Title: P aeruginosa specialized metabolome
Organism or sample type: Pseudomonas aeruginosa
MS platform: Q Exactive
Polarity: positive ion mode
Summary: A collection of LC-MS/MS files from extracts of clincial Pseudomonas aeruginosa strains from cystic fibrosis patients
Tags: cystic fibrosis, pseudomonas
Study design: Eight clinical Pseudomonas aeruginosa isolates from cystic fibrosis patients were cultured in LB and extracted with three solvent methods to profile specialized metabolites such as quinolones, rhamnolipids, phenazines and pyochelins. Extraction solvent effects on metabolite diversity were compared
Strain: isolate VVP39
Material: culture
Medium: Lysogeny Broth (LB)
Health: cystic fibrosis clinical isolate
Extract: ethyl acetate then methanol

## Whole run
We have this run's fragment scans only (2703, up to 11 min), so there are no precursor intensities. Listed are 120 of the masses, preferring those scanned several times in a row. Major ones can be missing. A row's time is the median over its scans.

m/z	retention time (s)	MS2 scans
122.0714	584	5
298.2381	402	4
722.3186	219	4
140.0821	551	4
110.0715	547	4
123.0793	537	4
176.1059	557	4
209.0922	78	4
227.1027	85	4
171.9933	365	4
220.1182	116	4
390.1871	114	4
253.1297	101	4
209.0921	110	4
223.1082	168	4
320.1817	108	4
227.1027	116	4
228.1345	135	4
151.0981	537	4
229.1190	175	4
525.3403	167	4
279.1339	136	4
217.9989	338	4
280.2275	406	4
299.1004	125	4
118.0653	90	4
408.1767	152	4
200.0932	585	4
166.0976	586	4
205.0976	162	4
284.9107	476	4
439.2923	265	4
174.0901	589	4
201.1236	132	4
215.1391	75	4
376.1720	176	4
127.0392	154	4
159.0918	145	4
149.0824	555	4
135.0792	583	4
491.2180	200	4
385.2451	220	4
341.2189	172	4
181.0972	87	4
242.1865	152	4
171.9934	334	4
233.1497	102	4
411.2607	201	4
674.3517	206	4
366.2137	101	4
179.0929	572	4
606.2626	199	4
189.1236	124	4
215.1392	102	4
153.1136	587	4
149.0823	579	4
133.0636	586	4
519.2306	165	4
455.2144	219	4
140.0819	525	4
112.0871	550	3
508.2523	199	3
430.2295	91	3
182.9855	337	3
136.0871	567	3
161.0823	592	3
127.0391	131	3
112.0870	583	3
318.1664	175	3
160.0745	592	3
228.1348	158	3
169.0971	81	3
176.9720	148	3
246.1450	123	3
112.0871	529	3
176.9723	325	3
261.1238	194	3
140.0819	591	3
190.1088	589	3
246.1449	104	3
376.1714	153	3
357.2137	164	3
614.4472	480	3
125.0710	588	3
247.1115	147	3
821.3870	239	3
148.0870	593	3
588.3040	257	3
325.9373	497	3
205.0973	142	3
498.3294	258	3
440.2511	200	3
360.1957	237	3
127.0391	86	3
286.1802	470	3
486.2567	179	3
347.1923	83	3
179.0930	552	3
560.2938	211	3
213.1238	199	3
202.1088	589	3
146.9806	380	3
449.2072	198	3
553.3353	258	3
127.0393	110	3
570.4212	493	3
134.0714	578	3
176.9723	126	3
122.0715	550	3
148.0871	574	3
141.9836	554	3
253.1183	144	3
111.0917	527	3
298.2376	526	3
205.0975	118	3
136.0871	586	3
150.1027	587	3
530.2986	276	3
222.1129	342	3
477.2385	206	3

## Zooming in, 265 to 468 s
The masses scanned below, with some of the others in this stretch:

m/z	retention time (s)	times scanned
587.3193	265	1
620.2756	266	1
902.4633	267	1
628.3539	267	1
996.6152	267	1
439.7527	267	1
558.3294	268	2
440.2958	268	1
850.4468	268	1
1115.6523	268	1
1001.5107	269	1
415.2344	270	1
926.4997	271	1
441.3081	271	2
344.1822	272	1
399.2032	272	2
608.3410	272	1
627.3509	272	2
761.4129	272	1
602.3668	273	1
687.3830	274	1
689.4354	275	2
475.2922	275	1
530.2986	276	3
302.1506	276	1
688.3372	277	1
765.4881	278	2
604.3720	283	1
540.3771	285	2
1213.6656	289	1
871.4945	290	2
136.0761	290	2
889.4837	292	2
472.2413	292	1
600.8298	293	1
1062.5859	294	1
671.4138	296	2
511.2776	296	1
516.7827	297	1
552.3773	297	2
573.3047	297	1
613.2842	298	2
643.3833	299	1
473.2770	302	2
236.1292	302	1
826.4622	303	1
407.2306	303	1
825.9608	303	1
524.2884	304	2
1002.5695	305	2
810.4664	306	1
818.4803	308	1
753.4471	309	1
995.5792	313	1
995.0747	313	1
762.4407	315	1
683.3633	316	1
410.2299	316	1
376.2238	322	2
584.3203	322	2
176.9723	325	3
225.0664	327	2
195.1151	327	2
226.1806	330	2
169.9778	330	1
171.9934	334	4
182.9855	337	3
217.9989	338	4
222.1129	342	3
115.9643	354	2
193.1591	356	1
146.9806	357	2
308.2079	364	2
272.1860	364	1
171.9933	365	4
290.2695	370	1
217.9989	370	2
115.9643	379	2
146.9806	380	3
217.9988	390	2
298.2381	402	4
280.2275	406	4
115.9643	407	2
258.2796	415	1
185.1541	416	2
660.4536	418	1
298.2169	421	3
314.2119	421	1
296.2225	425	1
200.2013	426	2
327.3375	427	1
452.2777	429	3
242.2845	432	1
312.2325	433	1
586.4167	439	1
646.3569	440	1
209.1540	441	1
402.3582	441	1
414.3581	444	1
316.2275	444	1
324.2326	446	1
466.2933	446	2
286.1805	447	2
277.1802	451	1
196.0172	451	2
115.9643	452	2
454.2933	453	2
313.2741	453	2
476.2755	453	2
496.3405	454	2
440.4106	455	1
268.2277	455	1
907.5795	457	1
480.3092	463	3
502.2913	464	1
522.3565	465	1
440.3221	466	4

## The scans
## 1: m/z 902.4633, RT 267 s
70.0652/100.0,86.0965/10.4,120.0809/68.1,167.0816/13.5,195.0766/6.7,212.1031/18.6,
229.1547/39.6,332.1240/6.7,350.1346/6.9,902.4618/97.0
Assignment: Tentatively CCC(C)C(NC(=O)C1CCCN1C(=O)C(CC(N)=O)NC(=O)C1CCCN1C(=O)C(NC(=O)C(CC(=O)O)NC(=O)C(CO)NC(=O)C(N)Cc1ccccc1)C(C)CC)C(=O)O or a related isomer (C42H63N9O13, [M+H]+). Confidence 0.51. Likely class: Peptidomimetics.
Ranked candidates for C42H63N9O13 [M+H]+:
CCC(C)C(NC(=O)C1CCCN1C(=O)C(CC(N)=O)NC(=O)C1CCCN1C(=O)C(NC(=O)C(CC(=O)O)NC(=O)C(CO)NC(=O)C(N)Cc1ccccc1)C(C)CC)C(=O)O (28%)
CCC(C)C(NC(=O)C(CC(=O)O)NC(=O)C(CO)NC(=O)C(N)Cc1ccccc1)C(=O)N1CCCC1C(=O)NC(CC(N)=O)C(=O)N1CCCC1C(=O)NC(CC(C)C)C(=O)O (in silico) (3%)
something else (69%)
Peak assignments:
m/z 70.0652 C4H8N+
m/z 86.0965 C5H12N+
m/z 120.0809 C8H10N+
m/z 167.0816 C8H11N2O2+
m/z 195.0766 C9H11N2O3+
m/z 212.1031 C9H14N3O3+
m/z 229.1547 C11H21N2O3+
m/z 902.4618 precursor

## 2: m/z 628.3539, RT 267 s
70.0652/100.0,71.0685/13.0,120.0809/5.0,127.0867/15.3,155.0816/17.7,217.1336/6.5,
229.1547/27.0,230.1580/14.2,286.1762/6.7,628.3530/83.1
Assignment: Tentatively Isoleucine, L-prolyl-phenylalanyl-prolylglycyl-prolyl-, CCC(C)C(NC(=O)C1CCCN1C(=O)CNC(=O)C1CCCN1C(=O)C(Cc1ccccc1)NC(=O)C1CCCN1)C(=O)O or a related isomer (C32H46N6O7, [M+H]+). The selected precursor is its M+1 isotope peak. Confidence 0.67.

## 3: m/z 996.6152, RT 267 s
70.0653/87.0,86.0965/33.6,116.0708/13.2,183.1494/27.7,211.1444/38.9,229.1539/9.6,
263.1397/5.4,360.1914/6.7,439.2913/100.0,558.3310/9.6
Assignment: Low-mass fragments fit 116.0708 C5H10NO2+, 86.0965 C5H12N+, 70.0653 C4H8N+. Often a marker: 86.0965 (leucine or isoleucine immonium), 70.0653 (proline immonium); isomers are possible.

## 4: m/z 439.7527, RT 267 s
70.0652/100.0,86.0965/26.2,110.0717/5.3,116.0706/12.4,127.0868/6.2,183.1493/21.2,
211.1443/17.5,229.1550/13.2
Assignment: Low-mass fragments fit 127.0868 C6H11N2O+, 116.0706 C5H10NO2+, 86.0965 C5H12N+, 70.0652 C4H8N+. Often a marker: 86.0965 (leucine or isoleucine immonium), 70.0652 (proline immonium); isomers are possible.

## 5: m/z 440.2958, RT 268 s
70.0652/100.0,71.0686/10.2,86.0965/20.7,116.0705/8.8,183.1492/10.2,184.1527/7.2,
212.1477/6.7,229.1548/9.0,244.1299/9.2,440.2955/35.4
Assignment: Likely formula C22H38N4O5 ([M+H]+, ion C22H39N4O5+). Confidence 0.93. Likely class: Polypeptides. The selected precursor is its M+1 isotope peak.

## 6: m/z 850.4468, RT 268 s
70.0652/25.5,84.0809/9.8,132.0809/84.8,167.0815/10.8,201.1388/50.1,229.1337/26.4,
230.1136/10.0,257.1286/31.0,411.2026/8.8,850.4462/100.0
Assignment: Best ion formula, uncertain: C42H60N9O10+. Confidence 0.51.
Peak assignments:
m/z 70.0652 C4H8N+
m/z 84.0809 C5H10N+
m/z 132.0809 C9H10N+
m/z 167.0815 C8H11N2O2+
m/z 201.1388 C13H17N2+
m/z 229.1337 C14H17N2O+
m/z 230.1136 C9H16N3O4+
m/z 257.1286 C15H17N2O2+
m/z 850.4462 precursor

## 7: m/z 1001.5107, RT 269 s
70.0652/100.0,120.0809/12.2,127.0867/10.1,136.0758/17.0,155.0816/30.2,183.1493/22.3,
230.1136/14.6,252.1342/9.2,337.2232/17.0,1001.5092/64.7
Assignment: Tentatively CCC(C)C(NC(=O)C1CCCN1C(=O)CNC(=O)C1CCCN1C(=O)C(Cc1ccccc1)NC(=O)C1CCCN1C(=O)C(N)Cc1ccc(O)cc1)C(=O)N1CCCC1C(=O)NC(CC(N)=O)C(=O)O or a related isomer (C50H68N10O12, [M+H]+). Confidence 0.51.
Ranked candidates for C50H68N10O12 [M+H]+:
CCC(C)C(NC(=O)C1CCCN1C(=O)CNC(=O)C1CCCN1C(=O)C(Cc1ccccc1)NC(=O)C1CCCN1C(=O)C(N)Cc1ccc(O)cc1)C(=O)N1CCCC1C(=O)NC(CC(N)=O)C(=O)O (41%)
something else (59%)
Peak assignments:
m/z 70.0652 C4H8N+
m/z 120.0809 C8H10N+
m/z 127.0867 C6H11N2O+
m/z 136.0758 C8H10NO+
m/z 155.0816 C7H11N2O2+
m/z 183.1493 C10H19N2O+
m/z 230.1136 C9H16N3O4+
m/z 252.1342 C12H18N3O3+
m/z 1001.5092 precursor

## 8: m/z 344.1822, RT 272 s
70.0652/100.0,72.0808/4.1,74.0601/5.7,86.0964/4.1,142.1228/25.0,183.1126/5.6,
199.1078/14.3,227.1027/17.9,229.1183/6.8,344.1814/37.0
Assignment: Tentatively Pro-Glu-Val, CC(C)C(NC(=O)C(CCC(=O)O)NC(=O)C1CCCN1)C(=O)O or a related isomer (C15H25N3O6, [M+H]+). Confidence 0.51.
Ranked candidates for C15H25N3O6 [M+H]+:
Pro-Glu-Val, CC(C)C(NC(=O)C(CCC(=O)O)NC(=O)C1CCCN1)C(=O)O (41%)
something else (59%)
Peak assignments:
m/z 70.0652 C4H8N+
m/z 72.0808 C4H10N+
m/z 74.0601 C3H8NO+
m/z 86.0964 C5H12N+
m/z 142.1228 C8H16NO+
m/z 183.1126 C9H15N2O2+
m/z 199.1078 C9H15N2O3+
m/z 227.1027 C10H15N2O4+
m/z 229.1183 C10H17N2O4+
m/z 344.1814 precursor

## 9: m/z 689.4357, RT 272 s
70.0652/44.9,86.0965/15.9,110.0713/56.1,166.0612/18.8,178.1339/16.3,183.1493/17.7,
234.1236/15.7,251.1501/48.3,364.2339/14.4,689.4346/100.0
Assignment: Tentatively CC(C)CC(N)C(=O)NC(Cc1cnc[nH]1)C(=O)NC(CC(C)C)C(=O)N1CCCC1C(=O)NC(CC(C)C)C(=O)N1CCCC1C(=O)O or a related isomer (C34H56N8O7, [M+H]+). Confidence 0.64.
Peak assignments:
m/z 70.0652 C4H8N+
m/z 86.0965 C5H12N+
m/z 110.0713 C5H8N3+
m/z 166.0612 C7H8N3O2+
m/z 178.1339 C10H16N3+
m/z 183.1493 C10H19N2O+
m/z 234.1236 C12H16N3O2+
m/z 689.4346 precursor

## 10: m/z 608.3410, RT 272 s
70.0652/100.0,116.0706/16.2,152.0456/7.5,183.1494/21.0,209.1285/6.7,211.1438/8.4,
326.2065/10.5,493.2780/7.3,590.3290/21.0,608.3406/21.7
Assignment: Likely formula C28H45N7O8 ([M+H]+, ion C28H46N7O8+). Confidence 0.76.
Peak assignments:
m/z 70.0652 C4H8N+
m/z 116.0706 C5H10NO2+
m/z 152.0456 C6H6N3O2+
m/z 183.1494 C10H19N2O+
m/z 209.1285 C11H17N2O2+
m/z 211.1438 C11H19N2O2+
m/z 326.2065 C16H28N3O4+
m/z 590.3290 C28H44N7O7+ loss of H2O
m/z 608.3406 precursor

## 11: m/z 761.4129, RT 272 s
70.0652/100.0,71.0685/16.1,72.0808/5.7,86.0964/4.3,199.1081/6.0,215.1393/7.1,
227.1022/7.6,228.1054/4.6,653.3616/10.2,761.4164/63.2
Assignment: Low-mass fragments fit 72.0808 C4H10N+, 70.0652 C4H8N+. Often a marker: 70.0652 (proline immonium); isomers are possible.

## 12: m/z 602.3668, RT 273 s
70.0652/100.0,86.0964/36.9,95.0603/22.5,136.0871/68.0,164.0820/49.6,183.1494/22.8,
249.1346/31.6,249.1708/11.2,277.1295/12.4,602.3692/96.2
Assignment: Low-mass fragments fit 136.0871 C7H10N3+, 95.0603 C5H7N2+, 86.0964 C5H12N+, 70.0652 C4H8N+. Often a marker: 86.0964 (leucine or isoleucine immonium), 70.0652 (proline immonium); isomers are possible.

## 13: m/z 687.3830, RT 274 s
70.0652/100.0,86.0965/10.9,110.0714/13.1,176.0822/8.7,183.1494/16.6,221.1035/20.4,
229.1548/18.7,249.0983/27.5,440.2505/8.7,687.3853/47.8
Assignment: Likely formula C33H50N8O8 ([M+H]+, ion C33H51N8O8+). A better scan would help confirm this. Confidence 0.87.
Peak assignments:
m/z 70.0652 C4H8N+
m/z 86.0965 C5H12N+
m/z 110.0714 C5H8N3+
m/z 176.0822 C9H10N3O+
m/z 183.1494 C10H19N2O+
m/z 221.1035 C10H13N4O2+
m/z 229.1548 C11H21N2O3+
m/z 249.0983 C11H13N4O3+
m/z 440.2505 C20H34N5O6+
m/z 687.3853 precursor

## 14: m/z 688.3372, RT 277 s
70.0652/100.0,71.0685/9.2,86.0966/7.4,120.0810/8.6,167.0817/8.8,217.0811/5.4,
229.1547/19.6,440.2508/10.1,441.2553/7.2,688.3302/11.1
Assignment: Low-mass fragments fit 167.0817 C8H11N2O2+, 120.0810 C8H10N+, 86.0966 C5H12N+, 70.0652 C4H8N+. Often a marker: 70.0652 (proline immonium); isomers are possible.

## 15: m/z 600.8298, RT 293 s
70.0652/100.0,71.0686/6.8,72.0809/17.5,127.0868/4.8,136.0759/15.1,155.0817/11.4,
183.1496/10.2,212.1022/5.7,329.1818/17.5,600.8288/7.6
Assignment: Low-mass fragments fit 155.0817 C7H11N2O2+, 136.0759 C8H10NO+, 72.0809 C4H10N+, 70.0652 C4H8N+. Often a marker: 136.0759 (tyrosine immonium), 70.0652 (proline immonium); isomers are possible.

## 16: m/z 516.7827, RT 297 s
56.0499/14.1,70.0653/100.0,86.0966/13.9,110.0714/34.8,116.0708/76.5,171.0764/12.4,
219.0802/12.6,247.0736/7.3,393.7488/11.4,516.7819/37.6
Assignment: Low-mass fragments fit 171.0764 C7H11N2O3+, 116.0708 C5H10NO2+, 110.0714 C5H8N3+, 86.0966 C5H12N+, 70.0653 C4H8N+, 56.0499 C3H6N+. Often a marker: 110.0714 (histidine immonium), 70.0653 (proline immonium); isomers are possible.

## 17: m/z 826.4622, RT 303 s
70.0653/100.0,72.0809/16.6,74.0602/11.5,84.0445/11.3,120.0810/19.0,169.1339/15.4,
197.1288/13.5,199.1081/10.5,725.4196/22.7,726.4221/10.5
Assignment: Low-mass fragments fit 169.1339 C9H17N2O+, 120.0810 C8H10N+, 84.0445 C4H6NO+, 74.0602 C3H8NO+, 72.0809 C4H10N+, 70.0653 C4H8N+. Often a marker: 120.0810 (phenylalanine immonium), 70.0653 (proline immonium); isomers are possible.

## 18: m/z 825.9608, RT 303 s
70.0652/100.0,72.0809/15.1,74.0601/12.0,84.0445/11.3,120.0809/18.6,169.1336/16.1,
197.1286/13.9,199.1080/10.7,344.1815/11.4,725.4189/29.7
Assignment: Low-mass fragments fit 169.1336 C9H17N2O+, 120.0809 C8H10N+, 84.0445 C4H6NO+, 74.0601 C3H8NO+, 72.0809 C4H10N+, 70.0652 C4H8N+. Often a marker: 120.0809 (phenylalanine immonium), 70.0652 (proline immonium); isomers are possible.

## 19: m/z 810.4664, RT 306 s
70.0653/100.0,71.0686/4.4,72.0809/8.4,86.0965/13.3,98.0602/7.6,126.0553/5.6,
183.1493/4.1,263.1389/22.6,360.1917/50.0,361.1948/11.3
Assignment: Low-mass fragments fit 126.0553 C6H8NO2+, 98.0602 C5H8NO+, 86.0965 C5H12N+, 72.0809 C4H10N+, 70.0653 C4H8N+. Often a marker: 70.0653 (proline immonium); isomers are possible.

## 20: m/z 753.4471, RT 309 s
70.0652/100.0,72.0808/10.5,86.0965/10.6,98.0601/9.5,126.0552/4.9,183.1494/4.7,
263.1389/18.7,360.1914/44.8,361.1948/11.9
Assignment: Low-mass fragments fit 98.0601 C5H8NO+, 86.0965 C5H12N+, 72.0808 C4H10N+, 70.0652 C4H8N+. Often a marker: 70.0652 (proline immonium); isomers are possible.

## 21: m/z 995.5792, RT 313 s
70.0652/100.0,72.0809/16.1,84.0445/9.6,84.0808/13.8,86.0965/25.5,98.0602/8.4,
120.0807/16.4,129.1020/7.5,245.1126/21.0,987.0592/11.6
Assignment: Low-mass fragments fit 120.0807 C8H10N+, 98.0602 C5H8NO+, 86.0965 C5H12N+, 84.0808 C5H10N+, 84.0445 C4H6NO+, 72.0809 C4H10N+, 70.0652 C4H8N+. Often a marker: 120.0807 (phenylalanine immonium), 86.0965 (leucine or isoleucine immonium), 70.0652 (proline immonium); isomers are possible.

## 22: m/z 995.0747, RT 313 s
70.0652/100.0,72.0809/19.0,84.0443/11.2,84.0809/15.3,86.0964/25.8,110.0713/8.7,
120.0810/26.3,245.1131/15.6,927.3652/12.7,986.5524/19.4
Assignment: Low-mass fragments fit 120.0810 C8H10N+, 110.0713 C5H8N3+, 86.0964 C5H12N+, 84.0809 C5H10N+, 84.0443 C4H6NO+, 72.0809 C4H10N+, 70.0652 C4H8N+. Often a marker: 120.0810 (phenylalanine immonium), 86.0964 (leucine or isoleucine immonium), 84.0809 (lysine or pipecolate immonium); isomers are possible.

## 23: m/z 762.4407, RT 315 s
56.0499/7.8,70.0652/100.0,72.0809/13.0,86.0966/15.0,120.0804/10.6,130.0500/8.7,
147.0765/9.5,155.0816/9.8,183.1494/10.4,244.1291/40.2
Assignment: Low-mass fragments fit 155.0816 C7H11N2O2+, 147.0765 C5H11N2O3+, 130.0500 C5H8NO3+, 120.0804 C8H10N+, 86.0966 C5H12N+, 72.0809 C4H10N+, 70.0652 C4H8N+, 56.0499 C3H6N+. Often a marker: 70.0652 (proline immonium); isomers are possible.

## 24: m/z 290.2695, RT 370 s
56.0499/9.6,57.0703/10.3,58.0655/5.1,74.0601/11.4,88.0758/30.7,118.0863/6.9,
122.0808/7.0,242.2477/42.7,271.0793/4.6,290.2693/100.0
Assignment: Tentatively N,N-bis(2-hydroxyethyl)dodecan-1-amine oxide, CCCCCCCCCCCC[N+]([O-])(CCO)CCO or a related isomer (C16H35NO3, [M+H]+). Confidence 0.52.
Peak assignments:
m/z 56.0499 C3H6N+
m/z 57.0703 C4H9+
m/z 58.0655 C3H8N+
m/z 74.0601 C3H8NO+
m/z 88.0758 C4H10NO+
m/z 118.0863 C5H12NO2+
m/z 122.0808 C4H12NO3+
m/z 242.2477 C15H32NO+ loss of CH4O2
m/z 290.2693 precursor

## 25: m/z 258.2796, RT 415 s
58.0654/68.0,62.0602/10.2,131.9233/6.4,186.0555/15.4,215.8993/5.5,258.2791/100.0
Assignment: Composition C16H36NO+; not identified further. Confidence 0.99.
Peak assignments:
m/z 58.0654 C3H8N+
m/z 62.0602 C2H8NO+
m/z 258.2791 precursor

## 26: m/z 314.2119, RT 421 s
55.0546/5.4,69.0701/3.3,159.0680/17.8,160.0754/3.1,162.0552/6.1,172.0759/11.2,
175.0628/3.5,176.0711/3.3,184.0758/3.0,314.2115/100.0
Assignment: Likely formula C20H27NO2 ([M+H]+, ion C20H28NO2+). Confidence 0.87. Likely class: Quinolines and derivatives.
Ranked candidates for C20H27NO2 [M+H]+:
1-hydroxy-2-[(Z)-undec-4-enyl]quinolin-4-one, CCCCCCC=CCCCc1cc(=O)c2ccccc2n1O (45%)
something else (55%)
Peak assignments:
m/z 55.0546 C4H7+
m/z 69.0701 C5H9+
m/z 159.0680 C10H9NO+•
m/z 160.0754 C10H10NO+
m/z 162.0552 C9H8NO2+
m/z 172.0759 C11H10NO+
m/z 175.0628 C10H9NO2+•
m/z 176.0711 C10H10NO2+
m/z 184.0758 C12H10NO+
m/z 314.2115 precursor

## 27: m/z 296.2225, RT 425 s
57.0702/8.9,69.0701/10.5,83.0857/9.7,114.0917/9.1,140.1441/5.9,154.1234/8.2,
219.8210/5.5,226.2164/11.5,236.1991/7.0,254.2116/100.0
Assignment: Composition C17H30NO3+; not identified further. Confidence 0.99.
Peak assignments:
m/z 57.0702 C4H9+
m/z 69.0701 C5H9+
m/z 83.0857 C6H11+
m/z 114.0917 C6H12NO+
m/z 140.1441 C9H18N+
m/z 154.1234 C9H16NO+
m/z 226.2164 C14H28NO+ loss of C3H2O2
m/z 254.2116 C15H28NO2+ loss of C2H2O

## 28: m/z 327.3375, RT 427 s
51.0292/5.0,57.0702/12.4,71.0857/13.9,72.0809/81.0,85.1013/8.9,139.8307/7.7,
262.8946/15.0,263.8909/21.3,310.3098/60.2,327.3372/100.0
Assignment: Likely palmitoylputrescine, CCCCCCCCCCCCCCCC(=O)NCCCCN or a close isomer (C20H42N2O, [M+H]+). Confidence 0.71.
Peak assignments:
m/z 57.0702 C4H9+
m/z 71.0857 C5H11+
m/z 72.0809 C4H10N+
m/z 85.1013 C6H13+
m/z 310.3098 C20H40NO+ loss of NH3
m/z 327.3372 precursor

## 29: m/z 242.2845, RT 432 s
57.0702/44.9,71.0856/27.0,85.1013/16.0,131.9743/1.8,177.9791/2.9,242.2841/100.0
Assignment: Composition C16H36N+; not identified further. Confidence 1.00.
Peak assignments:
m/z 57.0702 C4H9+
m/z 71.0856 C5H11+
m/z 85.1013 C6H13+
m/z 242.2841 precursor

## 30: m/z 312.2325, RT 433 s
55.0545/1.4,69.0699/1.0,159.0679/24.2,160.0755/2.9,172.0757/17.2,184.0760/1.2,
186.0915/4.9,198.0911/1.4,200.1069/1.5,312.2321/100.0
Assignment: Likely formula C21H29NO ([M+H]+, ion C21H30NO+). Confidence 0.95. Likely class: Quinolines and derivatives.
Ranked candidates for C21H29NO [M+H]+:
2-(3'-(2'-hexylcyclopropyl)propyl)-4-hydroxyquinoline, CCCCCCC1CC1CCCc1cc(=O)c2ccccc2[nH]1 (8%)
CCCCCCCCCC=CCc1cc(=O)c2ccccc2[nH]1 (in silico) (7%)
something else (85%)
Peak assignments:
m/z 55.0545 C4H7+
m/z 69.0699 C5H9+
m/z 159.0679 C10H9NO+•
m/z 160.0755 C10H10NO+
m/z 172.0757 C11H10NO+
m/z 184.0760 C12H10NO+
m/z 186.0915 C12H12NO+
m/z 198.0911 C13H12NO+
m/z 200.1069 C13H14NO+
m/z 312.2321 precursor

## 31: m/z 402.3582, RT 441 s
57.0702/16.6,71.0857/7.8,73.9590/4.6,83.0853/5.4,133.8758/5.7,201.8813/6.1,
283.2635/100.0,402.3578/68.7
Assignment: Composition C23H48NO4+; not identified further. Confidence 0.99.
Ranked candidates for C23H48NO4 [M]+:
2-hexadecanoyloxyethyl-bis(2-hydroxyethyl)-methylazanium, CCCCCCCCCCCCCCCC(=O)OCC[N+](C)(CCO)CCO (37%)
something else (63%)
Peak assignments:
m/z 57.0702 C4H9+
m/z 71.0857 C5H11+
m/z 83.0853 C6H11+
m/z 283.2635 C18H35O2+
m/z 402.3578 precursor

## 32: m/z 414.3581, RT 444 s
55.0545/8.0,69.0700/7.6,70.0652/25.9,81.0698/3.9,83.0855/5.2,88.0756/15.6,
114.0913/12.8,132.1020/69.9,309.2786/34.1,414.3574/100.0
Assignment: Composition C24H48NO4+; not identified further. Confidence 1.00.
Peak assignments:
m/z 55.0545 C4H7+
m/z 69.0700 C5H9+
m/z 70.0652 C4H8N+
m/z 81.0698 C6H9+
m/z 83.0855 C6H11+
m/z 88.0756 C4H10NO+
m/z 114.0913 C6H12NO+
m/z 132.1020 C6H14NO2+
m/z 309.2786 C20H37O2+
m/z 414.3574 precursor

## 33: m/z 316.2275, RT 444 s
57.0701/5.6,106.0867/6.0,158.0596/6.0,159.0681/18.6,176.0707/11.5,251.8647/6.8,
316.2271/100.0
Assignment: Composition C20H30NO2+; not identified further. Confidence 0.94.
Ranked candidates for C20H29NO2 [M+H]+:
1-oxido-2-undecyl-1H-quinolin-1-ium-4-one, CCCCCCCCCCCC1=CC(=O)c2ccccc2[NH+]1[O-] (14%)
1-hydroxy-2-undecylquinolin-4-one, CCCCCCCCCCCc1cc(=O)c2ccccc2n1O (8%)
5-(decoxymethyl)quinolin-8-ol, CCCCCCCCCCOCc1ccc(O)c2ncccc12 (6%)
something else (72%)
Peak assignments:
m/z 57.0701 C4H9+
m/z 106.0867 C4H12NO2+
m/z 158.0596 C10H8NO+
m/z 159.0681 C10H9NO+•
m/z 176.0707 C10H10NO2+
m/z 316.2271 precursor

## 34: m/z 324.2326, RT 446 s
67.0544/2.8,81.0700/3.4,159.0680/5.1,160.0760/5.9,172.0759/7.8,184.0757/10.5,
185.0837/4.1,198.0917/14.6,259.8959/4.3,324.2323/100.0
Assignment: Formula only (level 4): ion C22H30NO+; adduct uncertain.
Peak assignments:
m/z 67.0544 C5H7+
m/z 81.0700 C6H9+
m/z 159.0680 C10H9NO+•
m/z 160.0760 C10H10NO+
m/z 172.0759 C11H10NO+
m/z 184.0757 C12H10NO+
m/z 185.0837 C12H11NO+•
m/z 198.0917 C13H12NO+
m/z 324.2323 precursor

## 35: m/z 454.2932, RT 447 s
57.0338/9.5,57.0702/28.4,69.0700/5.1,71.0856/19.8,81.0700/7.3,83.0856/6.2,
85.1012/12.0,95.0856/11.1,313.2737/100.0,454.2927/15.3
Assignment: lysophosphatidylethanolamine; LPE 16:0; C21H44NO7P; [M+H]+.
Peak assignments:
m/z 57.0338 C3H5O+
m/z 57.0702 C4H9+
m/z 69.0700 C5H9+
m/z 71.0856 C5H11+
m/z 81.0700 C6H9+
m/z 83.0856 C6H11+
m/z 85.1012 C6H13+
m/z 95.0856 C7H11+
m/z 313.2737 C19H37O3+
m/z 454.2927 precursor

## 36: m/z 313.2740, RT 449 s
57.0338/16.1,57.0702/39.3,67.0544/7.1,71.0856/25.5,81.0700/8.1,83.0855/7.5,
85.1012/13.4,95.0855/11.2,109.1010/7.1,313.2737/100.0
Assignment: Composition C19H37O3+; not identified further. Possibly formed in the source. Confidence 1.00.
Peak assignments:
m/z 57.0338 C3H5O+
m/z 57.0702 C4H9+
m/z 67.0544 C5H7+
m/z 71.0856 C5H11+
m/z 81.0700 C6H9+
m/z 83.0855 C6H11+
m/z 85.1012 C6H13+
m/z 95.0855 C7H11+
m/z 109.1010 C8H13+
m/z 313.2737 precursor

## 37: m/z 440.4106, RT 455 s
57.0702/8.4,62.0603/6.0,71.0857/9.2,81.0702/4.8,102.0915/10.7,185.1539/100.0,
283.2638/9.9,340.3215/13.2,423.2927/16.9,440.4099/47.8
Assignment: Best ion formula, uncertain: C27H54NO3+. Confidence 0.79.
Peak assignments:
m/z 57.0702 C4H9+
m/z 62.0603 C2H8NO+
m/z 71.0857 C5H11+
m/z 81.0702 C6H9+
m/z 102.0915 C5H12NO+
m/z 185.1539 C11H21O2+
m/z 283.2638 C18H35O2+
m/z 340.3215 C21H42NO2+
m/z 440.4099 precursor

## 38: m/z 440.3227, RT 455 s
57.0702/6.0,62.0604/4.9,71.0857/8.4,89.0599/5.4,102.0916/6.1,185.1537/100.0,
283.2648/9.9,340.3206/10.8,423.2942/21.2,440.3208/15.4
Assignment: Composition C21H46NO8+; not identified further. Confidence 0.99.
Peak assignments:
m/z 57.0702 C4H9+
m/z 71.0857 C5H11+
m/z 89.0599 C4H9O2+
m/z 185.1537 C11H21O2+
m/z 423.2942 C21H43O8+ loss of NH3
m/z 440.3208 precursor

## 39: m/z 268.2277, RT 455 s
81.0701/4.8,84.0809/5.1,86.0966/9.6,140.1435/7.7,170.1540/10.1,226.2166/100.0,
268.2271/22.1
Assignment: Composition C16H30NO2+; not identified further. Confidence 0.95.
Peak assignments:
m/z 81.0701 C6H9+
m/z 84.0809 C5H10N+
m/z 86.0966 C5H12N+
m/z 140.1435 C9H18N+
m/z 170.1540 C10H20NO+ loss of C6H10O
m/z 226.2166 C14H28NO+ loss of C2H2O
m/z 268.2271 precursor

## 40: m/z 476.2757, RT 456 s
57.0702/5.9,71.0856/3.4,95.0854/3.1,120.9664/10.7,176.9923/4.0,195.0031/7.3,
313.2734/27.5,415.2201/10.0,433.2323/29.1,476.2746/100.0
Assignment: Elutes with scan 35, and the two masses fit one molecule, C21H44NO7P, as [M+H]+ there and [M+Na]+ here. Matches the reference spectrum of LPE 16:0: C21H44NO7P, ion [M+Na]+.
Peak assignments:
m/z 57.0702 C4H9+
m/z 71.0856 C5H11+
m/z 95.0854 C7H11+
m/z 176.9923 C3H7NaO5P+
m/z 195.0031 C3H9NaO6P+
m/z 313.2734 C19H37O3+
m/z 433.2323 C19H39NaO7P+ loss of C2H5N
m/z 476.2746 precursor

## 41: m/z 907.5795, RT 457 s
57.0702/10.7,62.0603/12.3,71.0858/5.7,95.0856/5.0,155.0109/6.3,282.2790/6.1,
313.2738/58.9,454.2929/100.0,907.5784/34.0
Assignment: Appears at about the same time as scan 35, and together they fit one molecule, C21H44NO7P, as [M+H]+ there and [2M+H]+ here. So this ion is probably C42H89N2O14P2+.
Peak assignments:
m/z 57.0702 C4H9+
m/z 62.0603 C2H8NO+
m/z 71.0858 C5H11+
m/z 95.0856 C7H11+
m/z 155.0109 C3H8O5P+
m/z 282.2790 C18H36NO+
m/z 313.2738 C19H37O3+
m/z 454.2929 C21H45NO7P+
m/z 907.5784 precursor

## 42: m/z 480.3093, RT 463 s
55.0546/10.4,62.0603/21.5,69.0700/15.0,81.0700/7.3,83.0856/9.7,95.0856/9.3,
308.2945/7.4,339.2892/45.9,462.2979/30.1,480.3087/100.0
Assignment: lysophosphatidylethanolamine; LPE 18:1; C23H46NO7P; [M+H]+.
Peak assignments:
m/z 55.0546 C4H7+
m/z 62.0603 C2H8NO+
m/z 69.0700 C5H9+
m/z 81.0700 C6H9+
m/z 83.0856 C6H11+
m/z 95.0856 C7H11+
m/z 308.2945 C20H38NO+
m/z 339.2892 C21H39O3+
m/z 462.2979 C23H45NO6P+ loss of H2O
m/z 480.3087 precursor

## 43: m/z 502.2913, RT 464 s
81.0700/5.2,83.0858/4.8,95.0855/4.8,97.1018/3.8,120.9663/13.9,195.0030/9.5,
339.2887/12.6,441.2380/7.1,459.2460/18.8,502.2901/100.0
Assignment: Comes out with scan 42, and together they fit one molecule, C23H46NO7P, as [M+H]+ there and [M+Na]+ here. That would make the ion C23H46NNaO7P+.
Peak assignments:
m/z 81.0700 C6H9+
m/z 83.0858 C6H11+
m/z 95.0855 C7H11+
m/z 97.1018 C7H13+
m/z 195.0030 C3H9NaO6P+
m/z 441.2380 C21H39NaO6P+ loss of C2H7NO
m/z 502.2901 precursor

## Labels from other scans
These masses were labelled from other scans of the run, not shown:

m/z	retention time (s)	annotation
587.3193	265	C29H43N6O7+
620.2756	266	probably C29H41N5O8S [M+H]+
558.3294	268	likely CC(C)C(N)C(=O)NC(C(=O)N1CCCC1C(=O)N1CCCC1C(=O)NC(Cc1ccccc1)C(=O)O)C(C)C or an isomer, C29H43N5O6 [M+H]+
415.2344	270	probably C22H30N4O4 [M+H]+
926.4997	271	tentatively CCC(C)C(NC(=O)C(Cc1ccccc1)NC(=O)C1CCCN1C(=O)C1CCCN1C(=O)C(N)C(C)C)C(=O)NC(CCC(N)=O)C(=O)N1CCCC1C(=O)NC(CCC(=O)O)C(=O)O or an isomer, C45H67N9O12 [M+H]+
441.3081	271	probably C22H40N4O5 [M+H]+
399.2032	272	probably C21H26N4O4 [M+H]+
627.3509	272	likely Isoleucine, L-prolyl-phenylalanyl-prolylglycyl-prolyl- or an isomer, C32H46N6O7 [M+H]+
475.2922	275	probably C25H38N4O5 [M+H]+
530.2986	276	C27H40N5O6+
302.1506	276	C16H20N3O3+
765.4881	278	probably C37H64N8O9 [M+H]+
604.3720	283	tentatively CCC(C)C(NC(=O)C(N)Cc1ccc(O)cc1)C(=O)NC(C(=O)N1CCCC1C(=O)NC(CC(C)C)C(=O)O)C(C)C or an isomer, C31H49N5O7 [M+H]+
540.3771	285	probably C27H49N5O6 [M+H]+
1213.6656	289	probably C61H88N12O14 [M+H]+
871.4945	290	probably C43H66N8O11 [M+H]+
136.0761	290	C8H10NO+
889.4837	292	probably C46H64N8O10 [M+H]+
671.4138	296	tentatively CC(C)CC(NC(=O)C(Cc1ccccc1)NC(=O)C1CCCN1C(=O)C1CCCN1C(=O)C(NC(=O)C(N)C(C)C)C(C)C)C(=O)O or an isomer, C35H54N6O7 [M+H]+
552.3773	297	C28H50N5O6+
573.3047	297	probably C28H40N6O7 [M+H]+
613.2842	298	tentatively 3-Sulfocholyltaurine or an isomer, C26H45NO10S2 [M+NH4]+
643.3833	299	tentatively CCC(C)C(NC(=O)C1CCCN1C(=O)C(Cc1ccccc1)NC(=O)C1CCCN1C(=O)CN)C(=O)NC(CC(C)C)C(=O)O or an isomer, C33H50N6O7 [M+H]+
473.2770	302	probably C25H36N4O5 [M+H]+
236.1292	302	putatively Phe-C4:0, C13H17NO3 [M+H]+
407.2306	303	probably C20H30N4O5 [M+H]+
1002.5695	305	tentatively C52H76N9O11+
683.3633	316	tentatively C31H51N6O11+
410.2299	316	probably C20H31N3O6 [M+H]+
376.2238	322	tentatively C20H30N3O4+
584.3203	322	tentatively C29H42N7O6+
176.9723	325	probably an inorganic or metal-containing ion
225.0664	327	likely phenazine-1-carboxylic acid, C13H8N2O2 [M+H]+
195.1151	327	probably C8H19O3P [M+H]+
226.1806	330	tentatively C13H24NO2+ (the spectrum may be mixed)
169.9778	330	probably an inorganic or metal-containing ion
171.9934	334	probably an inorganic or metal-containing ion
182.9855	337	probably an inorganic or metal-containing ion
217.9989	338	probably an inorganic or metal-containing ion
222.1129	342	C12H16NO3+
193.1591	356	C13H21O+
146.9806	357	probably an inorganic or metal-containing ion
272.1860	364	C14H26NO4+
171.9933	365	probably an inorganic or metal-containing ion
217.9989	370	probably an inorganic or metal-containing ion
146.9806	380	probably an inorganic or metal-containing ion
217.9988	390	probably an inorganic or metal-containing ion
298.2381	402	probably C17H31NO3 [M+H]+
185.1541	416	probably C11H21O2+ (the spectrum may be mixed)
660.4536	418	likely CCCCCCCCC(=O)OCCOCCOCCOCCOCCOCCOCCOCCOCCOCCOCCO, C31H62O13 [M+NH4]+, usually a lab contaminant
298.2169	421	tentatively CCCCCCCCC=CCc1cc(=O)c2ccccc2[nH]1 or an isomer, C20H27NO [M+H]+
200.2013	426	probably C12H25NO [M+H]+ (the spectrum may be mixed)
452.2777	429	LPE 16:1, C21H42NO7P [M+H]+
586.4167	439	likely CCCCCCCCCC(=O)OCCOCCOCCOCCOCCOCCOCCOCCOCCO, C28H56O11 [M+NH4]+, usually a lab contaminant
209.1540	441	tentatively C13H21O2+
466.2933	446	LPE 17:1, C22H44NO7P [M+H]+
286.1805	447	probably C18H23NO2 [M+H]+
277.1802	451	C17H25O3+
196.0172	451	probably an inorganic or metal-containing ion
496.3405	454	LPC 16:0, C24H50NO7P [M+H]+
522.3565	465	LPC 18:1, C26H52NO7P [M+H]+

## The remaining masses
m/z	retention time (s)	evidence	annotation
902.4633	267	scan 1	tentatively CCC(C)C(NC(=O)C1CCCN1C(=O)C(CC(N)=O)NC(=O)C1CCCN1C(=O)C(NC(=O)C(CC(=O)O)NC(=O)C(CO)NC(=O)C(N)Cc1ccccc1)C(C)CC)C(=O)O or an isomer, C42H63N9O13 [M+H]+
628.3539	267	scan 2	perhaps an isotope peak of C32H47N6O7+
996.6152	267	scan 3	unlabelled
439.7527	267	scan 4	unlabelled
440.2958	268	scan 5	perhaps an isotope peak of C22H39N4O5+
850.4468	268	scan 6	tentatively C42H60N9O10+
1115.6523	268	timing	probably [2M+H]+ of the molecule that gives 558.3294 (C29H43N5O6)
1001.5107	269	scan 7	tentatively CCC(C)C(NC(=O)C1CCCN1C(=O)CNC(=O)C1CCCN1C(=O)C(Cc1ccccc1)NC(=O)C1CCCN1C(=O)C(N)Cc1ccc(O)cc1)C(=O)N1CCCC1C(=O)NC(CC(N)=O)C(=O)O or an isomer, C50H68N10O12 [M+H]+
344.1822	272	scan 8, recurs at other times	tentatively Pro-Glu-Val or an isomer, C15H25N3O6 [M+H]+ (perhaps background, or a peak's tail)
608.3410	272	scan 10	probably C28H45N7O8 [M+H]+
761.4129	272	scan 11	unlabelled
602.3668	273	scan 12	unlabelled
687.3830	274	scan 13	probably C33H50N8O8 [M+H]+
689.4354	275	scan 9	tentatively CC(C)CC(N)C(=O)NC(Cc1cnc[nH]1)C(=O)NC(CC(C)C)C(=O)N1CCCC1C(=O)NC(CC(C)C)C(=O)N1CCCC1C(=O)O or an isomer, C34H56N8O7 [M+H]+
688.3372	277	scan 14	unlabelled
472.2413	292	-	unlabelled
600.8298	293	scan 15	unlabelled
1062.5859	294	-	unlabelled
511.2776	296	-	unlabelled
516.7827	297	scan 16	unlabelled
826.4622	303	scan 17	unlabelled
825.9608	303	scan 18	unlabelled
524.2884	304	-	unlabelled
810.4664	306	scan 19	unlabelled
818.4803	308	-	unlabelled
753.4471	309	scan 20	unlabelled
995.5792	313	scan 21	unlabelled
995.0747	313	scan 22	unlabelled
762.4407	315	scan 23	unlabelled
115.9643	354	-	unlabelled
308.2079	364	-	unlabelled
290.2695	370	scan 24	tentatively N,N-bis(2-hydroxyethyl)dodecan-1-amine oxide or an isomer, C16H35NO3 [M+H]+, usually a lab contaminant
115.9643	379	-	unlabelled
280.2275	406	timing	probably [M+H-H2O]+ of the molecule that gives 298.2381 (C17H31NO3)
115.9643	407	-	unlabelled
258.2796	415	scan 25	C16H36NO+
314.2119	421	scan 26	probably C20H27NO2 [M+H]+
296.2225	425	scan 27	C17H30NO3+
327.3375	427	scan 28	likely palmitoylputrescine or an isomer, C20H42N2O [M+H]+
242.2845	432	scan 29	C16H36N+
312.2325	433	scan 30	probably C21H29NO [M+H]+
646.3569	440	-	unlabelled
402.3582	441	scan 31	C23H48NO4+
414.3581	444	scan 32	C24H48NO4+
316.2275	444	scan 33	C20H30NO2+
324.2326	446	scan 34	C22H30NO+
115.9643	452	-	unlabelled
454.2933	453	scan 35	LPE 16:0, C21H44NO7P [M+H]+
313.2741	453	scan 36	C19H37O3+
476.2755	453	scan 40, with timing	probably [M+Na]+ of the molecule that gives 454.2933 (LPE 16:0)
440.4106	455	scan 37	tentatively C27H54NO3+
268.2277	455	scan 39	C16H30NO2+
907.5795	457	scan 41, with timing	probably [2M+H]+ of the molecule that gives 454.2933 (LPE 16:0)
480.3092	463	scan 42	LPE 18:1, C23H46NO7P [M+H]+
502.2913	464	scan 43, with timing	probably [M+Na]+ of the molecule that gives 480.3092 (LPE 18:1)
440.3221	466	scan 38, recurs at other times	C21H46NO8+ (perhaps background, or a peak's tail)

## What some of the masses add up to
- At 268 s, 2 masses probably come from one molecule, likely CC(C)C(N)C(=O)NC(C(=O)N1CCCC1C(=O)N1CCCC1C(=O)NC(Cc1ccccc1)C(=O)O)C(C)C or an isomer (C29H43N5O6): 558.3294 [M+H]+ and 1115.6523 [2M+H]+.
- At 402 s, 2 masses probably come from one molecule, C17H31NO3: 298.2381 [M+H]+ and 280.2275 [M+H-H2O]+.
- At 453 s, 3 masses probably come from one molecule, LPE 16:0 (C21H44NO7P): 454.2933 [M+H]+, 476.2755 [M+Na]+ and 907.5795 [2M+H]+.
- At 463 s, 2 masses probably come from one molecule, LPE 18:1 (C23H46NO7P): 480.3092 [M+H]+ and 502.2913 [M+Na]+.